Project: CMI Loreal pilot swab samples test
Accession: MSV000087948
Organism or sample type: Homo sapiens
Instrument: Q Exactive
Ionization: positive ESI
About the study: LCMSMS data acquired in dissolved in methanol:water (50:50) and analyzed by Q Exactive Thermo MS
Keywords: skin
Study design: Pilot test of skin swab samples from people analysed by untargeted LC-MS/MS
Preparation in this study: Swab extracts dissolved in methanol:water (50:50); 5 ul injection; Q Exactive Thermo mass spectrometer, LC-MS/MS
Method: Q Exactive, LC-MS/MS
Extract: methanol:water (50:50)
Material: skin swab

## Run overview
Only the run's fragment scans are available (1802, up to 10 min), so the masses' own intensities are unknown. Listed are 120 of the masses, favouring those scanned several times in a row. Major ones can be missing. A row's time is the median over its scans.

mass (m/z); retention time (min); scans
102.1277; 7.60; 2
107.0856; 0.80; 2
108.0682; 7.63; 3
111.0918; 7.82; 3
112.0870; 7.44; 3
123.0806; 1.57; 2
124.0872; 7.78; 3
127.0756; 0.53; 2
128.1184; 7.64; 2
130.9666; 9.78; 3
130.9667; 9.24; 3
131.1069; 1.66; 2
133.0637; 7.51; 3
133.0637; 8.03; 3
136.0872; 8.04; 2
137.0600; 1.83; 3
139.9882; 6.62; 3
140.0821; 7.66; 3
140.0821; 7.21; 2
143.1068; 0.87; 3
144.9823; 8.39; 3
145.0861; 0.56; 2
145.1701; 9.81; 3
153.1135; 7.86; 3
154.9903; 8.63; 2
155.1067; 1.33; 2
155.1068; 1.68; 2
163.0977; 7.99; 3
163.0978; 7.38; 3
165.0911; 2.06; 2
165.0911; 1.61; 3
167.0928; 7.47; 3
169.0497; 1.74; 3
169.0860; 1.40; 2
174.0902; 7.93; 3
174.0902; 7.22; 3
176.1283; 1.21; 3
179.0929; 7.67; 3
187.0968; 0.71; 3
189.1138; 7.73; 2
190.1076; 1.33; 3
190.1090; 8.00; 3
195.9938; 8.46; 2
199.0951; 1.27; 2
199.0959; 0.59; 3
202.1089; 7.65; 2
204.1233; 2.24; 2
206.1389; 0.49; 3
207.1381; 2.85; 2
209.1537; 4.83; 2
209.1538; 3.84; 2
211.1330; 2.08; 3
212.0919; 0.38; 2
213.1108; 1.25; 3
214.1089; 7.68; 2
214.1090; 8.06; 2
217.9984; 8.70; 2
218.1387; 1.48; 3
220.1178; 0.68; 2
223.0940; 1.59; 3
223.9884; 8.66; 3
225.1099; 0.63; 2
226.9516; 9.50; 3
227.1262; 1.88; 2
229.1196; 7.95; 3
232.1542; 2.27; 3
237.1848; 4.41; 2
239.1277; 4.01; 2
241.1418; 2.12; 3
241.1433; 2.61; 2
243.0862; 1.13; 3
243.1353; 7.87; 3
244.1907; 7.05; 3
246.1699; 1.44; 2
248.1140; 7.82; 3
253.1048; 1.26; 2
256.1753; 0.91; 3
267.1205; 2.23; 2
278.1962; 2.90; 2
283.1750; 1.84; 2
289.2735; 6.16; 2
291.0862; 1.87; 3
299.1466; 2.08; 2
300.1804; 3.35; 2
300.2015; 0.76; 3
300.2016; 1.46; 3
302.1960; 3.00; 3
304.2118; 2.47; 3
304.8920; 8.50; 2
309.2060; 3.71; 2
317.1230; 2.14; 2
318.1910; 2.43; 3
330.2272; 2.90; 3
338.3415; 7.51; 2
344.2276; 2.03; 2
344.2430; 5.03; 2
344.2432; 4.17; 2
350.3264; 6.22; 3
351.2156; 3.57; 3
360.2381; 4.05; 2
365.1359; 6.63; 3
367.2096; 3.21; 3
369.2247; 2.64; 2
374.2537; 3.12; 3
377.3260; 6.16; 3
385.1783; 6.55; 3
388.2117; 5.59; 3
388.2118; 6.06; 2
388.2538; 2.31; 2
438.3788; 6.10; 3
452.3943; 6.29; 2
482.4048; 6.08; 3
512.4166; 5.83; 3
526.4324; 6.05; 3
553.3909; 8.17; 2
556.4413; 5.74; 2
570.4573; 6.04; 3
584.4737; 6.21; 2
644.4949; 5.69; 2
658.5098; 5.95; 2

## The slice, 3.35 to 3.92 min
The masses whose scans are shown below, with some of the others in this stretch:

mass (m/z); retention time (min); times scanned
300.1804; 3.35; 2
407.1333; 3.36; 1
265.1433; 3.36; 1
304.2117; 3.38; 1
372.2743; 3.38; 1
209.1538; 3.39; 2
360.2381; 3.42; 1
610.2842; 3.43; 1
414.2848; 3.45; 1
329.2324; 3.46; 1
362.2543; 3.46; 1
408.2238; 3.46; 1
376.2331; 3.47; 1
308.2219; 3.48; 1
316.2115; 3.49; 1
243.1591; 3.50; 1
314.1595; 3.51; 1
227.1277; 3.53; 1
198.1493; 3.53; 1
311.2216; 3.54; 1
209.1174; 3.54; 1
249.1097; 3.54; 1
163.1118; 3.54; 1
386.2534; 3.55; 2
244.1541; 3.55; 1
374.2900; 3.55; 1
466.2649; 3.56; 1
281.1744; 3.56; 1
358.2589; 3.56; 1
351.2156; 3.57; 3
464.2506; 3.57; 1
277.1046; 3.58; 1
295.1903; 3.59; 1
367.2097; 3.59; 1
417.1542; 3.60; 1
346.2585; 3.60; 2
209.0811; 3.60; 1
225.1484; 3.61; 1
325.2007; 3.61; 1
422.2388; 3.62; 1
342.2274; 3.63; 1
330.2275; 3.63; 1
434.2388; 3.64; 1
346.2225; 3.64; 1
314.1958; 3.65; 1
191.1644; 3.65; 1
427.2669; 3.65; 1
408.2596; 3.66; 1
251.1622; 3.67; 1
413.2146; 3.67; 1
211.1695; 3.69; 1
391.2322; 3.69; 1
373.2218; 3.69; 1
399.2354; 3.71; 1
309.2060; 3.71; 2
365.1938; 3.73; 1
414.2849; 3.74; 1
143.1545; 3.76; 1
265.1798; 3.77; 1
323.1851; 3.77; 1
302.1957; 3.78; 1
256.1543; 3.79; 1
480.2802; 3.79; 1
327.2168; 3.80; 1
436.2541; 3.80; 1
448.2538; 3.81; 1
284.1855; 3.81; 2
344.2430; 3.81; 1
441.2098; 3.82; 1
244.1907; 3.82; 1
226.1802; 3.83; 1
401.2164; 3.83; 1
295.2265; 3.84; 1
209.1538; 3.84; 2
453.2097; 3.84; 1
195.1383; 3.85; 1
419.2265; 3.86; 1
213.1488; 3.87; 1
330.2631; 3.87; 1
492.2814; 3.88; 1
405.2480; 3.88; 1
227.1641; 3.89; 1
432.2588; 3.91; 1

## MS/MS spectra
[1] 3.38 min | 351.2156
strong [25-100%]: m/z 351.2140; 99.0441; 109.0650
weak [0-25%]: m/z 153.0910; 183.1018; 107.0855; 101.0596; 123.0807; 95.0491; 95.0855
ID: Ranked ion formulas (unconfirmed): C20H31O5+ 0.87. If C20H31O5+: fragments: 183.1018 C10H15O3+, 153.0910 C9H13O2+, 123.0807 C8H11O+, 109.0650 C7H9O+, 107.0855 C8H11+, 101.0596 C5H9O2+, 99.0441 C5H7O2+, 95.0855 C7H11+, 95.0491 C6H7O+.

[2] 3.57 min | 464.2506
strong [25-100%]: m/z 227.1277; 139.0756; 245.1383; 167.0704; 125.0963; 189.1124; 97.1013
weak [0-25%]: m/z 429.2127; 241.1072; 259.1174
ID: Tentative composition C21H38NO10+.
Peak formulas, by exact mass:
- 97.1013: C7H13+
- 125.0963: C8H13O+
- 139.0756: C8H11O2+
- 167.0704: C9H11O3+
- 189.1124: C9H17O4+
- 227.1277: C12H19O4+
- 241.1072: C12H17O5+
- 245.1383: C12H21O5+
- 259.1174: C12H19O6+
- 429.2127: C21H33O9+ (H2O + NH3 lost)

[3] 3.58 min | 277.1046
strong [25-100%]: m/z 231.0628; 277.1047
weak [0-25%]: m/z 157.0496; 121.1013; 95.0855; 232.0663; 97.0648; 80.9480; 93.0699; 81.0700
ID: Likely formula C13H18O5 ([M+Na]+, ion C13H18NaO5+). Confidence 0.92.
Peak formulas, by exact mass:
- 81.0700: C6H9+
- 93.0699: C7H9+
- 95.0855: C7H11+
- 97.0648: C6H9O+
- 121.1013: C9H13+
- 157.0496: C7H9O4+
- 231.0628: C11H12NaO4+ (C2H6O lost)
- 277.1047: C13H18NaO5+ precursor

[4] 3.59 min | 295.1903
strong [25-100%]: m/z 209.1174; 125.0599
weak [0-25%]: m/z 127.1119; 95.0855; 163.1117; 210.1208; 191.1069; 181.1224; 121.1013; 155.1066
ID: Composition C17H27O4+; not identified further. Confidence 1.00.
Peak formulas, by exact mass:
- 95.0855: C7H11+
- 121.1013: C9H13+
- 125.0599: C7H9O2+
- 127.1119: C8H15O+
- 155.1066: C9H15O2+
- 163.1117: C11H15O+
- 181.1224: C11H17O2+
- 191.1069: C12H15O2+
- 209.1174: C12H17O3+ (C5H10O lost)

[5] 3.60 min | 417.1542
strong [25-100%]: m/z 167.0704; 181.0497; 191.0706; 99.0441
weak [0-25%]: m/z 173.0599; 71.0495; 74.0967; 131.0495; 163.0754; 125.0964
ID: Composition C22H25O8+; not identified further. Confidence 0.96.
Peak formulas, by exact mass:
- 71.0495: C4H7O+
- 99.0441: C5H7O2+
- 125.0964: C8H13O+
- 131.0495: C9H7O+
- 163.0754: C10H11O2+
- 167.0704: C9H11O3+
- 173.0599: C11H9O2+
- 181.0497: C9H9O4+
- 191.0706: C11H11O3+

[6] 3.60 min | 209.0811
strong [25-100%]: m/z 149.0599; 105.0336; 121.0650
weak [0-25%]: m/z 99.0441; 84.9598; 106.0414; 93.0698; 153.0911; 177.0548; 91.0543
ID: Composition C11H13O4+; not identified further. Confidence 1.00.
Peak formulas, by exact mass:
- 91.0543: C7H7+
- 93.0698: C7H9+
- 99.0441: C5H7O2+
- 105.0336: C7H5O+
- 106.0414: C7H6O+•
- 121.0650: C8H9O+ (C3H4O3 lost)
- 149.0599: C9H9O2+ (C2H4O2 lost)
- 153.0911: C9H13O2+ (C2O2 lost)
- 177.0548: C10H9O3+ (CH4O lost)

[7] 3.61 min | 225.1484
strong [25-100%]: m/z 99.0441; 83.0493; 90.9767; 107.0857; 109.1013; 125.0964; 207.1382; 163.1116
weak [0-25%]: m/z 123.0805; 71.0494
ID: Composition C13H21O3+; not identified further. A better scan would help confirm this. Confidence 0.98.
Peak formulas, by exact mass:
- 71.0494: C4H7O+
- 83.0493: C5H7O+
- 99.0441: C5H7O2+
- 107.0857: C8H11+
- 109.1013: C8H13+
- 123.0805: C8H11O+
- 125.0964: C8H13O+
- 163.1116: C11H15O+ (C2H6O2 lost)
- 207.1382: C13H19O2+ (H2O lost)

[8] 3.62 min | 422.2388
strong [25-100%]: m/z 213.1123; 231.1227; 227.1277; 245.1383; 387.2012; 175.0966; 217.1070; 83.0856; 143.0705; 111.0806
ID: Tentative composition C19H36NO9+.
Peak formulas, by exact mass:
- 83.0856: C6H11+
- 111.0806: C7H11O+
- 143.0705: C7H11O3+
- 175.0966: C8H15O4+
- 213.1123: C11H17O4+
- 217.1070: C10H17O5+
- 227.1277: C12H19O4+
- 231.1227: C11H19O5+
- 245.1383: C12H21O5+
- 387.2012: C19H31O8+ (H2O + NH3 lost)

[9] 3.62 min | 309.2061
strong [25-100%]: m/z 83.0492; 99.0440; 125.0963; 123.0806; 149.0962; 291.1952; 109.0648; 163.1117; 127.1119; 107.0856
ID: Composition C18H29O4+; not identified further. Confidence 1.00.
Peak formulas, by exact mass:
- 83.0492: C5H7O+
- 99.0440: C5H7O2+
- 107.0856: C8H11+
- 109.0648: C7H9O+
- 123.0806: C8H11O+
- 125.0963: C8H13O+
- 127.1119: C8H15O+
- 149.0962: C10H13O+
- 163.1117: C11H15O+
- 291.1952: C18H27O3+ (H2O lost)

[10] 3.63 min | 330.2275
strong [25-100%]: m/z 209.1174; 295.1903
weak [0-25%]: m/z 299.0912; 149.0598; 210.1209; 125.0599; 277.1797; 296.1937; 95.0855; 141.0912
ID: Likely formula C17H28O5 ([M+NH4]+, ion C17H32NO5+). Some main peaks are unassigned, so the spectrum may be mixed.

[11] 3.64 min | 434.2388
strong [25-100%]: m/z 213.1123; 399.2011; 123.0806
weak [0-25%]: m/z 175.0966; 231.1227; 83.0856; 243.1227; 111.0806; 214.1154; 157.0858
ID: Likely formula C20H32O9 ([M+NH4]+, ion C20H36NO9+). Confidence 0.99.
Peak formulas, by exact mass:
- 83.0856: C6H11+
- 111.0806: C7H11O+
- 123.0806: C8H11O+
- 157.0858: C8H13O3+
- 175.0966: C8H15O4+
- 213.1123: C11H17O4+
- 231.1227: C11H19O5+
- 243.1227: C12H19O5+
- 399.2011: C20H31O8+ (H2O + NH3 lost)

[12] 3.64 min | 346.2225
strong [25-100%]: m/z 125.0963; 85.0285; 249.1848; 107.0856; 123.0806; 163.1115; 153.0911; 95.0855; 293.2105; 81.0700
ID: Tentative composition C17H32NO6+. This spectrum alone may not be enough to confirm it. Confidence 0.63.
Peak formulas, by exact mass:
- 81.0700: C6H9+
- 85.0285: C4H5O2+
- 95.0855: C7H11+
- 107.0856: C8H11+
- 123.0806: C8H11O+
- 125.0963: C8H13O+
- 153.0911: C9H13O2+
- 163.1115: C11H15O+
- 249.1848: C16H25O2+

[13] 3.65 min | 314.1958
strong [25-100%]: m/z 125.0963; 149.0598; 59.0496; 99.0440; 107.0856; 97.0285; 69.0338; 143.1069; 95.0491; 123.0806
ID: Likely formula C16H24O5 ([M+NH4]+, ion C16H28NO5+). Confidence 0.91.
Peak formulas, by exact mass:
- 59.0496: C3H7O+
- 69.0338: C4H5O+
- 95.0491: C6H7O+
- 97.0285: C5H5O2+
- 99.0440: C5H7O2+
- 107.0856: C8H11+
- 123.0806: C8H11O+
- 125.0963: C8H13O+
- 143.1069: C8H15O2+
- 149.0598: C9H9O2+

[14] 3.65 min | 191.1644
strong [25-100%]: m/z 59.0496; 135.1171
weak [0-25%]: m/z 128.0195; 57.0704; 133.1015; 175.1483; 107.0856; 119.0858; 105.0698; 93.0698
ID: Likely formula C10H22O3 ([M+H]+, ion C10H23O3+). Confidence 0.86. Likely class: Organooxygen compounds.
Peak formulas, by exact mass:
- 57.0704: C4H9+
- 59.0496: C3H7O+
- 93.0698: C7H9+
- 107.0856: C8H11+
Ranked candidates for C10H22O3 [M+H]+:
- 1-(1-butoxypropan-2-yloxy)propan-2-ol, CCCCOCC(C)OCC(C)O 0.17
- none of these 0.83

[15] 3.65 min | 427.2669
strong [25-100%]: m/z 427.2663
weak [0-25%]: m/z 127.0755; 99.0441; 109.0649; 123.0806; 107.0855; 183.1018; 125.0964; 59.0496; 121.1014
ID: Tentative composition C21H40NaO7+. Another ion of the same compound would help confirm this. Confidence 0.61.
Peak formulas, by exact mass:
- 59.0496: C3H7O+
- 99.0441: C5H7O2+
- 107.0855: C8H11+
- 109.0649: C7H9O+
- 121.1014: C9H13+
- 123.0806: C8H11O+
- 125.0964: C8H13O+
- 127.0755: C7H11O2+
- 183.1018: C10H15O3+
- 427.2663: C21H40NaO7+ precursor

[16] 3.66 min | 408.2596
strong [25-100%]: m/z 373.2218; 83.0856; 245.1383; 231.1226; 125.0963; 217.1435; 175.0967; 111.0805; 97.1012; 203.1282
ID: Likely formula C19H34O8 ([M+NH4]+, ion C19H38NO8+). Confidence 0.99.
Peak formulas, by exact mass:
- 83.0856: C6H11+
- 97.1012: C7H13+
- 111.0805: C7H11O+
- 125.0963: C8H13O+
- 175.0967: C8H15O4+
- 203.1282: C10H19O4+
- 217.1435: C11H21O4+
- 231.1226: C11H19O5+
- 245.1383: C12H21O5+
- 373.2218: C19H33O7+ (H2O + NH3 lost)

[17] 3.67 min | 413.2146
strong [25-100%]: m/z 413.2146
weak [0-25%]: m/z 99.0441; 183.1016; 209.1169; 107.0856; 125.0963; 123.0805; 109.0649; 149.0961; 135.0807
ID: Elutes with scan 16, and together they fit one molecule, C19H34O8, as [M+NH4]+ there and [M+Na]+ here. The ion is then C19H34NaO8+.
Peak formulas, by exact mass:
- 99.0441: C5H7O2+
- 107.0856: C8H11+
- 109.0649: C7H9O+
- 123.0805: C8H11O+
- 125.0963: C8H13O+
- 135.0807: C9H11O+
- 149.0961: C10H13O+
- 183.1016: C10H15O3+
- 209.1169: C12H17O3+
- 413.2146: C19H34NaO8+ precursor

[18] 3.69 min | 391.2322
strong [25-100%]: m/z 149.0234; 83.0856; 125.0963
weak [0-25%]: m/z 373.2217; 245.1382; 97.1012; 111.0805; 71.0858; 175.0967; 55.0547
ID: Elutes with scan 16, and together they fit one molecule, C19H34O8, as [M+NH4]+ there and [M+H]+ here. The ion is then C19H35O8+.
Peak formulas, by exact mass:
- 55.0547: C4H7+
- 71.0858: C5H11+
- 83.0856: C6H11+
- 97.1012: C7H13+
- 111.0805: C7H11O+
- 125.0963: C8H13O+
- 149.0234: C8H5O3+
- 175.0967: C8H15O4+
- 245.1382: C12H21O5+
- 373.2217: C19H33O7+ (H2O lost)

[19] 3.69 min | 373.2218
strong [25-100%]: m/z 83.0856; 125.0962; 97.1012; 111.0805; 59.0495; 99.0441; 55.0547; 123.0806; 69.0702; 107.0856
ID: Comes out with scan 16, and the two masses fit one molecule, C19H34O8, as [M+NH4]+ there and [M+H-H2O]+ here. The ion is then C19H33O7+.
Peak formulas, by exact mass:
- 55.0547: C4H7+
- 59.0495: C3H7O+
- 69.0702: C5H9+
- 83.0856: C6H11+
- 97.1012: C7H13+
- 99.0441: C5H7O2+
- 107.0856: C8H11+
- 111.0805: C7H11O+
- 123.0806: C8H11O+
- 125.0962: C8H13O+

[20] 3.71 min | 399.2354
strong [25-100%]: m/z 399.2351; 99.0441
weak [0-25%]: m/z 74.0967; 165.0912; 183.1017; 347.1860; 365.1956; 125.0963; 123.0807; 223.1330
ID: Tentative composition C19H36NaO7+.
Peak formulas, by exact mass:
- 99.0441: C5H7O2+
- 123.0807: C8H11O+
- 125.0963: C8H13O+
- 165.0912: C10H13O2+
- 183.1017: C10H15O3+
- 399.2351: C19H36NaO7+ precursor

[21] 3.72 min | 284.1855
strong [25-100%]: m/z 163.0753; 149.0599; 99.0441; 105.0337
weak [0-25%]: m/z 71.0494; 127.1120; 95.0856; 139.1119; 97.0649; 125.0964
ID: Likely formula C15H22O4 ([M+NH4]+, ion C15H26NO4+). Confidence 0.98.
Peak formulas, by exact mass:
- 71.0494: C4H7O+
- 95.0856: C7H11+
- 97.0649: C6H9O+
- 99.0441: C5H7O2+
- 105.0337: C7H5O+
- 125.0964: C8H13O+
- 127.1120: C8H15O+
- 139.1119: C9H15O+
- 149.0599: C9H9O2+

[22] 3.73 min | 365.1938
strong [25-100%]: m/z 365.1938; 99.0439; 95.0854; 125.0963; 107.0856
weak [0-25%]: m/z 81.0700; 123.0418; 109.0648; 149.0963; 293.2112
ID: Low-mass fragments fit 149.0963 C10H13O+, 125.0963 C8H13O+, 109.0648 C7H9O+, 107.0856 C8H11+, 99.0439 C5H7O2+, 95.0854 C7H11+, 81.0700 C6H9+. Ranked ion formulas (unconfirmed): C18H30NaO6+ 0.28.

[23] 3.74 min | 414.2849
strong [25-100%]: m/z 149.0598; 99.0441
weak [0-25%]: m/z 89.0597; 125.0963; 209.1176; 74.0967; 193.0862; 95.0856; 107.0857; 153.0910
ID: Tentative composition C22H40NO6+. Confidence 0.62.
Peak formulas, by exact mass:
- 95.0856: C7H11+
- 99.0441: C5H7O2+
- 107.0857: C8H11+
- 125.0963: C8H13O+
- 149.0598: C9H9O2+
- 153.0910: C9H13O2+
- 193.0862: C11H13O3+
- 209.1176: C12H17O3+

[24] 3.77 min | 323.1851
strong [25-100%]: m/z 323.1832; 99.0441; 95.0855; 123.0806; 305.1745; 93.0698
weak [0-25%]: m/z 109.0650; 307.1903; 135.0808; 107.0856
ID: Mass differences fit H2O to 305.1745. Low-mass fragments fit 135.0808 C9H11O+, 123.0806 C8H11O+, 109.0650 C7H9O+, 107.0856 C8H11+, 99.0441 C5H7O2+, 95.0855 C7H11+, 93.0698 C7H9+.

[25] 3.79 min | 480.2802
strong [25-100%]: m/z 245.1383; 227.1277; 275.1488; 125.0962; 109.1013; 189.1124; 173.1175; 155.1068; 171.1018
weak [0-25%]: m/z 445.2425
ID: Tentative composition C22H42NO10+.
Peak formulas, by exact mass:
- 109.1013: C8H13+
- 125.0962: C8H13O+
- 155.1068: C9H15O2+
- 171.1018: C9H15O3+
- 173.1175: C9H17O3+
- 189.1124: C9H17O4+
- 227.1277: C12H19O4+
- 245.1383: C12H21O5+
- 275.1488: C13H23O6+
- 445.2425: C22H37O9+ (H2O + NH3 lost)

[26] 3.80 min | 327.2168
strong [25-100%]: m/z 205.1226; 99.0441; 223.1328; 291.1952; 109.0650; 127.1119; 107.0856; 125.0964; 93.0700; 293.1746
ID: Composition C18H31O5+; not identified further. Confidence 0.96.
Peak formulas, by exact mass:
- 93.0700: C7H9+
- 99.0441: C5H7O2+
- 107.0856: C8H11+
- 109.0650: C7H9O+
- 125.0964: C8H13O+
- 127.1119: C8H15O+
- 223.1328: C13H19O3+
- 291.1952: C18H27O3+ (2 H2O lost)
- 293.1746: C17H25O4+

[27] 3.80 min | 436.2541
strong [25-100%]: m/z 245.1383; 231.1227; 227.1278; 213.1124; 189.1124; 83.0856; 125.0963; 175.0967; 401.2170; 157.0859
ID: Tentative composition C20H38NO9+.
Peak formulas, by exact mass:
- 83.0856: C6H11+
- 125.0963: C8H13O+
- 157.0859: C8H13O3+
- 175.0967: C8H15O4+
- 189.1124: C9H17O4+
- 213.1124: C11H17O4+
- 227.1278: C12H19O4+
- 231.1227: C11H19O5+
- 245.1383: C12H21O5+
- 401.2170: C20H33O8+ (H2O + NH3 lost)

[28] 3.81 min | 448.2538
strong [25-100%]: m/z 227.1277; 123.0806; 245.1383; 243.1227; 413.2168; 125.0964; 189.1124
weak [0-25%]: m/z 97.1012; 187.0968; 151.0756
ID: Tentative composition C21H38NO9+.
Peak formulas, by exact mass:
- 97.1012: C7H13+
- 123.0806: C8H11O+
- 125.0964: C8H13O+
- 151.0756: C9H11O2+
- 187.0968: C9H15O4+
- 189.1124: C9H17O4+
- 227.1277: C12H19O4+
- 243.1227: C12H19O5+
- 245.1383: C12H21O5+
- 413.2168: C21H33O8+ (H2O + NH3 lost)

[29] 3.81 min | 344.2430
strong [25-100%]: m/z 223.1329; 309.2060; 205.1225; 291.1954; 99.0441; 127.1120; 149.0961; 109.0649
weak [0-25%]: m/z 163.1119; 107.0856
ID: Likely formula C18H30O5 ([M+NH4]+, ion C18H34NO5+). Confidence 0.88.
Peak formulas, by exact mass:
- 99.0441: C5H7O2+
- 107.0856: C8H11+
- 109.0649: C7H9O+
- 127.1120: C8H15O+
- 149.0961: C10H13O+
- 163.1119: C11H15O+
- 291.1954: C18H27O3+ (2 H2O + NH3 lost)
- 309.2060: C18H29O4+ (H2O + NH3 lost)

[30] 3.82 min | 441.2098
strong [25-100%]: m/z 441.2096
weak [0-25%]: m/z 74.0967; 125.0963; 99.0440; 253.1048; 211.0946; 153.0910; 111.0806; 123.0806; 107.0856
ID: Composition C20H34NaO9+; not identified further. Another ion of the same compound would help confirm this. Confidence 0.93.
Peak formulas, by exact mass:
- 99.0440: C5H7O2+
- 107.0856: C8H11+
- 111.0806: C7H11O+
- 123.0806: C8H11O+
- 125.0963: C8H13O+
- 153.0910: C9H13O2+
- 211.0946: C9H16NaO4+
- 253.1048: C11H18NaO5+
- 441.2096: C20H34NaO9+ precursor

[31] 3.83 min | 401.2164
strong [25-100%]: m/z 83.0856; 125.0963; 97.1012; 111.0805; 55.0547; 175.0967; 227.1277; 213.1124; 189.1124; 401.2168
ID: Tentative composition C20H33O8+. Confidence 0.70.
Peak formulas, by exact mass:
- 55.0547: C4H7+
- 83.0856: C6H11+
- 97.1012: C7H13+
- 111.0805: C7H11O+
- 125.0963: C8H13O+
- 175.0967: C8H15O4+
- 189.1124: C9H17O4+
- 213.1124: C11H17O4+
- 227.1277: C12H19O4+
- 401.2168: C20H33O8+ precursor

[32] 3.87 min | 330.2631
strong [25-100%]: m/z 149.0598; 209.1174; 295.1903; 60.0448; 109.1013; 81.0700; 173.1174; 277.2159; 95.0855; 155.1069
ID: Tentative composition C18H36NO4+. Confidence 0.60.
Peak formulas, by exact mass:
- 60.0448: C2H6NO+
- 81.0700: C6H9+
- 95.0855: C7H11+
- 109.1013: C8H13+
- 149.0598: C9H9O2+
- 155.1069: C9H15O2+
- 173.1174: C9H17O3+
- 277.2159: C18H29O2+ (2 H2O + NH3 lost)

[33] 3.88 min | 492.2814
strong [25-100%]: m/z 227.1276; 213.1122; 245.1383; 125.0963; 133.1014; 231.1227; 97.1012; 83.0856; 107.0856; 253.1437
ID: Tentative composition C23H42NO10+.
Peak formulas, by exact mass:
- 83.0856: C6H11+
- 97.1012: C7H13+
- 107.0856: C8H11+
- 125.0963: C8H13O+
- 133.1014: C10H13+
- 213.1122: C11H17O4+
- 227.1276: C12H19O4+
- 231.1227: C11H19O5+
- 245.1383: C12H21O5+
- 253.1437: C14H21O4+

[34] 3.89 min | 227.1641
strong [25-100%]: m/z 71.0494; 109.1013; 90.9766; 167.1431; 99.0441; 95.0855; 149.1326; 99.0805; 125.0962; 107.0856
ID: Composition C13H23O3+; not identified further. Confidence 1.00.
Peak formulas, by exact mass:
- 71.0494: C4H7O+
- 95.0855: C7H11+
- 99.0441: C5H7O2+
- 99.0805: C6H11O+
- 107.0856: C8H11+
- 109.1013: C8H13+
- 125.0962: C8H13O+
- 149.1326: C11H17+ (C2H6O3 lost)
- 167.1431: C11H19O+ (C2H4O2 lost)

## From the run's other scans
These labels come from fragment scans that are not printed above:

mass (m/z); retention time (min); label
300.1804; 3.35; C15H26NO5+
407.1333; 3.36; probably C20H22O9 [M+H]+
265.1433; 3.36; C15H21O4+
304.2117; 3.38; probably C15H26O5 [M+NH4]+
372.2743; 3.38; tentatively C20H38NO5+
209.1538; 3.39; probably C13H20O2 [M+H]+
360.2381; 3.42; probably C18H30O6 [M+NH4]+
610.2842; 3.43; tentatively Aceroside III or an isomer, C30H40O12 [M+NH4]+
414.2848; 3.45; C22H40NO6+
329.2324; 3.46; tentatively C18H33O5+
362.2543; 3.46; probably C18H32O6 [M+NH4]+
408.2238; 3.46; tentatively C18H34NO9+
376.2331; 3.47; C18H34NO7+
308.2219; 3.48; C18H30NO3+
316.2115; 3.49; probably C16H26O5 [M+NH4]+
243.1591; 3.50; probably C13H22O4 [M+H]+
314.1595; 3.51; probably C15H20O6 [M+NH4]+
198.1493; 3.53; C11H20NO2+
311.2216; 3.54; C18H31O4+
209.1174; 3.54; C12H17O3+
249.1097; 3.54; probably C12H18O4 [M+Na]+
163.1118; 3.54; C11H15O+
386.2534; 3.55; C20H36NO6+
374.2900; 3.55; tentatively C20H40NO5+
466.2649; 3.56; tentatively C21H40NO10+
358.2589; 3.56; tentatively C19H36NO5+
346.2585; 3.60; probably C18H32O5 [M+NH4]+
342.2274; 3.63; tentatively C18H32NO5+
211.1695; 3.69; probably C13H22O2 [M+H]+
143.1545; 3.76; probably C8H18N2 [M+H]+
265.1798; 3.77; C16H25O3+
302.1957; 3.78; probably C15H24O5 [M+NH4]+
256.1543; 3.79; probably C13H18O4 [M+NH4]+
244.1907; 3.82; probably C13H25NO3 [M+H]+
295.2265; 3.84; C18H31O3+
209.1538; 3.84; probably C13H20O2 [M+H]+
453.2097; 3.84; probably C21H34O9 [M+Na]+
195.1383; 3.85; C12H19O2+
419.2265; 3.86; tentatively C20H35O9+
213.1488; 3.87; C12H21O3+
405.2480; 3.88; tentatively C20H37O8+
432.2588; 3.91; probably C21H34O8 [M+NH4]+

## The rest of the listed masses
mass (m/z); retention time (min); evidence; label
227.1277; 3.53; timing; probably [M+H]+ of the molecule that gives 249.1097 (C12H18O4)
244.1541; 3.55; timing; probably [M+NH4]+ of the molecule that gives 249.1097 (C12H18O4)
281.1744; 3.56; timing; probably [M+H-H2O]+ of the molecule that gives 316.2115 (C16H26O5)
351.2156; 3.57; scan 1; unassigned
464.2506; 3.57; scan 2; tentatively C21H38NO10+
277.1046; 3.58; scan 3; probably C13H18O5 [M+Na]+
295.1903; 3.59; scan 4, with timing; probably [M+H-H2O]+ of the molecule that gives 330.2275 (C17H28O5)
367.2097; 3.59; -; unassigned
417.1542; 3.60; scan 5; C22H25O8+
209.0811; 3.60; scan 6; C11H13O4+
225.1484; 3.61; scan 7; probably C13H21O3+
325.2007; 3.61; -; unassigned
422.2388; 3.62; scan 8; tentatively C19H36NO9+
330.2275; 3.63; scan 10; probably C17H28O5 [M+NH4]+ (the spectrum may be mixed)
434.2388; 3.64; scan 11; probably C20H32O9 [M+NH4]+
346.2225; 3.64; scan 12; tentatively C17H32NO6+
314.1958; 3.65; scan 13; probably C16H24O5 [M+NH4]+
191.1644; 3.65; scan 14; probably C10H22O3 [M+H]+
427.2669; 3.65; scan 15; tentatively C21H40NaO7+
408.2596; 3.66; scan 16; probably C19H34O8 [M+NH4]+
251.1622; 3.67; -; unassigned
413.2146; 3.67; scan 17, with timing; probably [M+Na]+ of the molecule that gives 408.2596 (C19H34O8)
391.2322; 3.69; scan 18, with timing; probably [M+H]+ of the molecule that gives 408.2596 (C19H34O8)
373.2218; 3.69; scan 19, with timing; probably [M+H-H2O]+ of the molecule that gives 408.2596 (C19H34O8)
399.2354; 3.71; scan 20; tentatively C19H36NaO7+
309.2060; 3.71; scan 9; C18H29O4+
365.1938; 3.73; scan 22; unassigned
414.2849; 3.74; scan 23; tentatively C22H40NO6+
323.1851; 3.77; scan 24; unassigned
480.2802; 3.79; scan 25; tentatively C22H42NO10+
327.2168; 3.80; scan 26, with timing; probably [M+H]+ of the molecule that gives 344.2430 (C18H30O5)
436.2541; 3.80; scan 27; tentatively C20H38NO9+
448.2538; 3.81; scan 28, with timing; probably [M+NH4]+ of the molecule that gives 453.2097 (C21H34O9)
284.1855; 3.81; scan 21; probably C15H22O4 [M+NH4]+
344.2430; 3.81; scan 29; probably C18H30O5 [M+NH4]+
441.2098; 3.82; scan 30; probably C20H34NaO9+
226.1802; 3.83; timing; probably [M+H-H2O]+ of the molecule that gives 244.1907 (C13H25NO3)
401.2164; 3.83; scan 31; tentatively C20H33O8+
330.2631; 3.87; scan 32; tentatively C18H36NO4+
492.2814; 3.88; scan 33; tentatively C23H42NO10+
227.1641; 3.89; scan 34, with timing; probably [M+H-NH3]+ of the molecule that gives 244.1907 (C13H25NO3)

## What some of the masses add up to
- At 3.49 min, 2 masses probably come from one molecule, C16H26O5: 316.2115 [M+NH4]+ and 281.1744 [M+H-H2O]+.
- At 3.54 min, 3 masses probably come from one molecule, C12H18O4: 249.1097 [M+Na]+, 227.1277 [M+H]+ and 244.1541 [M+NH4]+.
- At 3.63 min, 2 masses probably come from one molecule, C17H28O5: 330.2275 [M+NH4]+ and 295.1903 [M+H-H2O]+.
- At 3.66 min, 4 masses probably come from one molecule, C19H34O8: 408.2596 [M+NH4]+, 391.2322 [M+H]+, 413.2146 [M+Na]+ and 373.2218 [M+H-H2O]+.
- At 3.81 min, 2 masses probably come from one molecule, C18H30O5: 344.2430 [M+NH4]+ and 327.2168 [M+H]+.
- At 3.82 min, 3 masses probably come from one molecule, C13H25NO3: 244.1907 [M+H]+, 226.1802 [M+H-H2O]+ and 227.1641 [M+H-NH3]+.
- At 3.84 min, 2 masses probably come from one molecule, C21H34O9: 453.2097 [M+Na]+ and 448.2538 [M+NH4]+.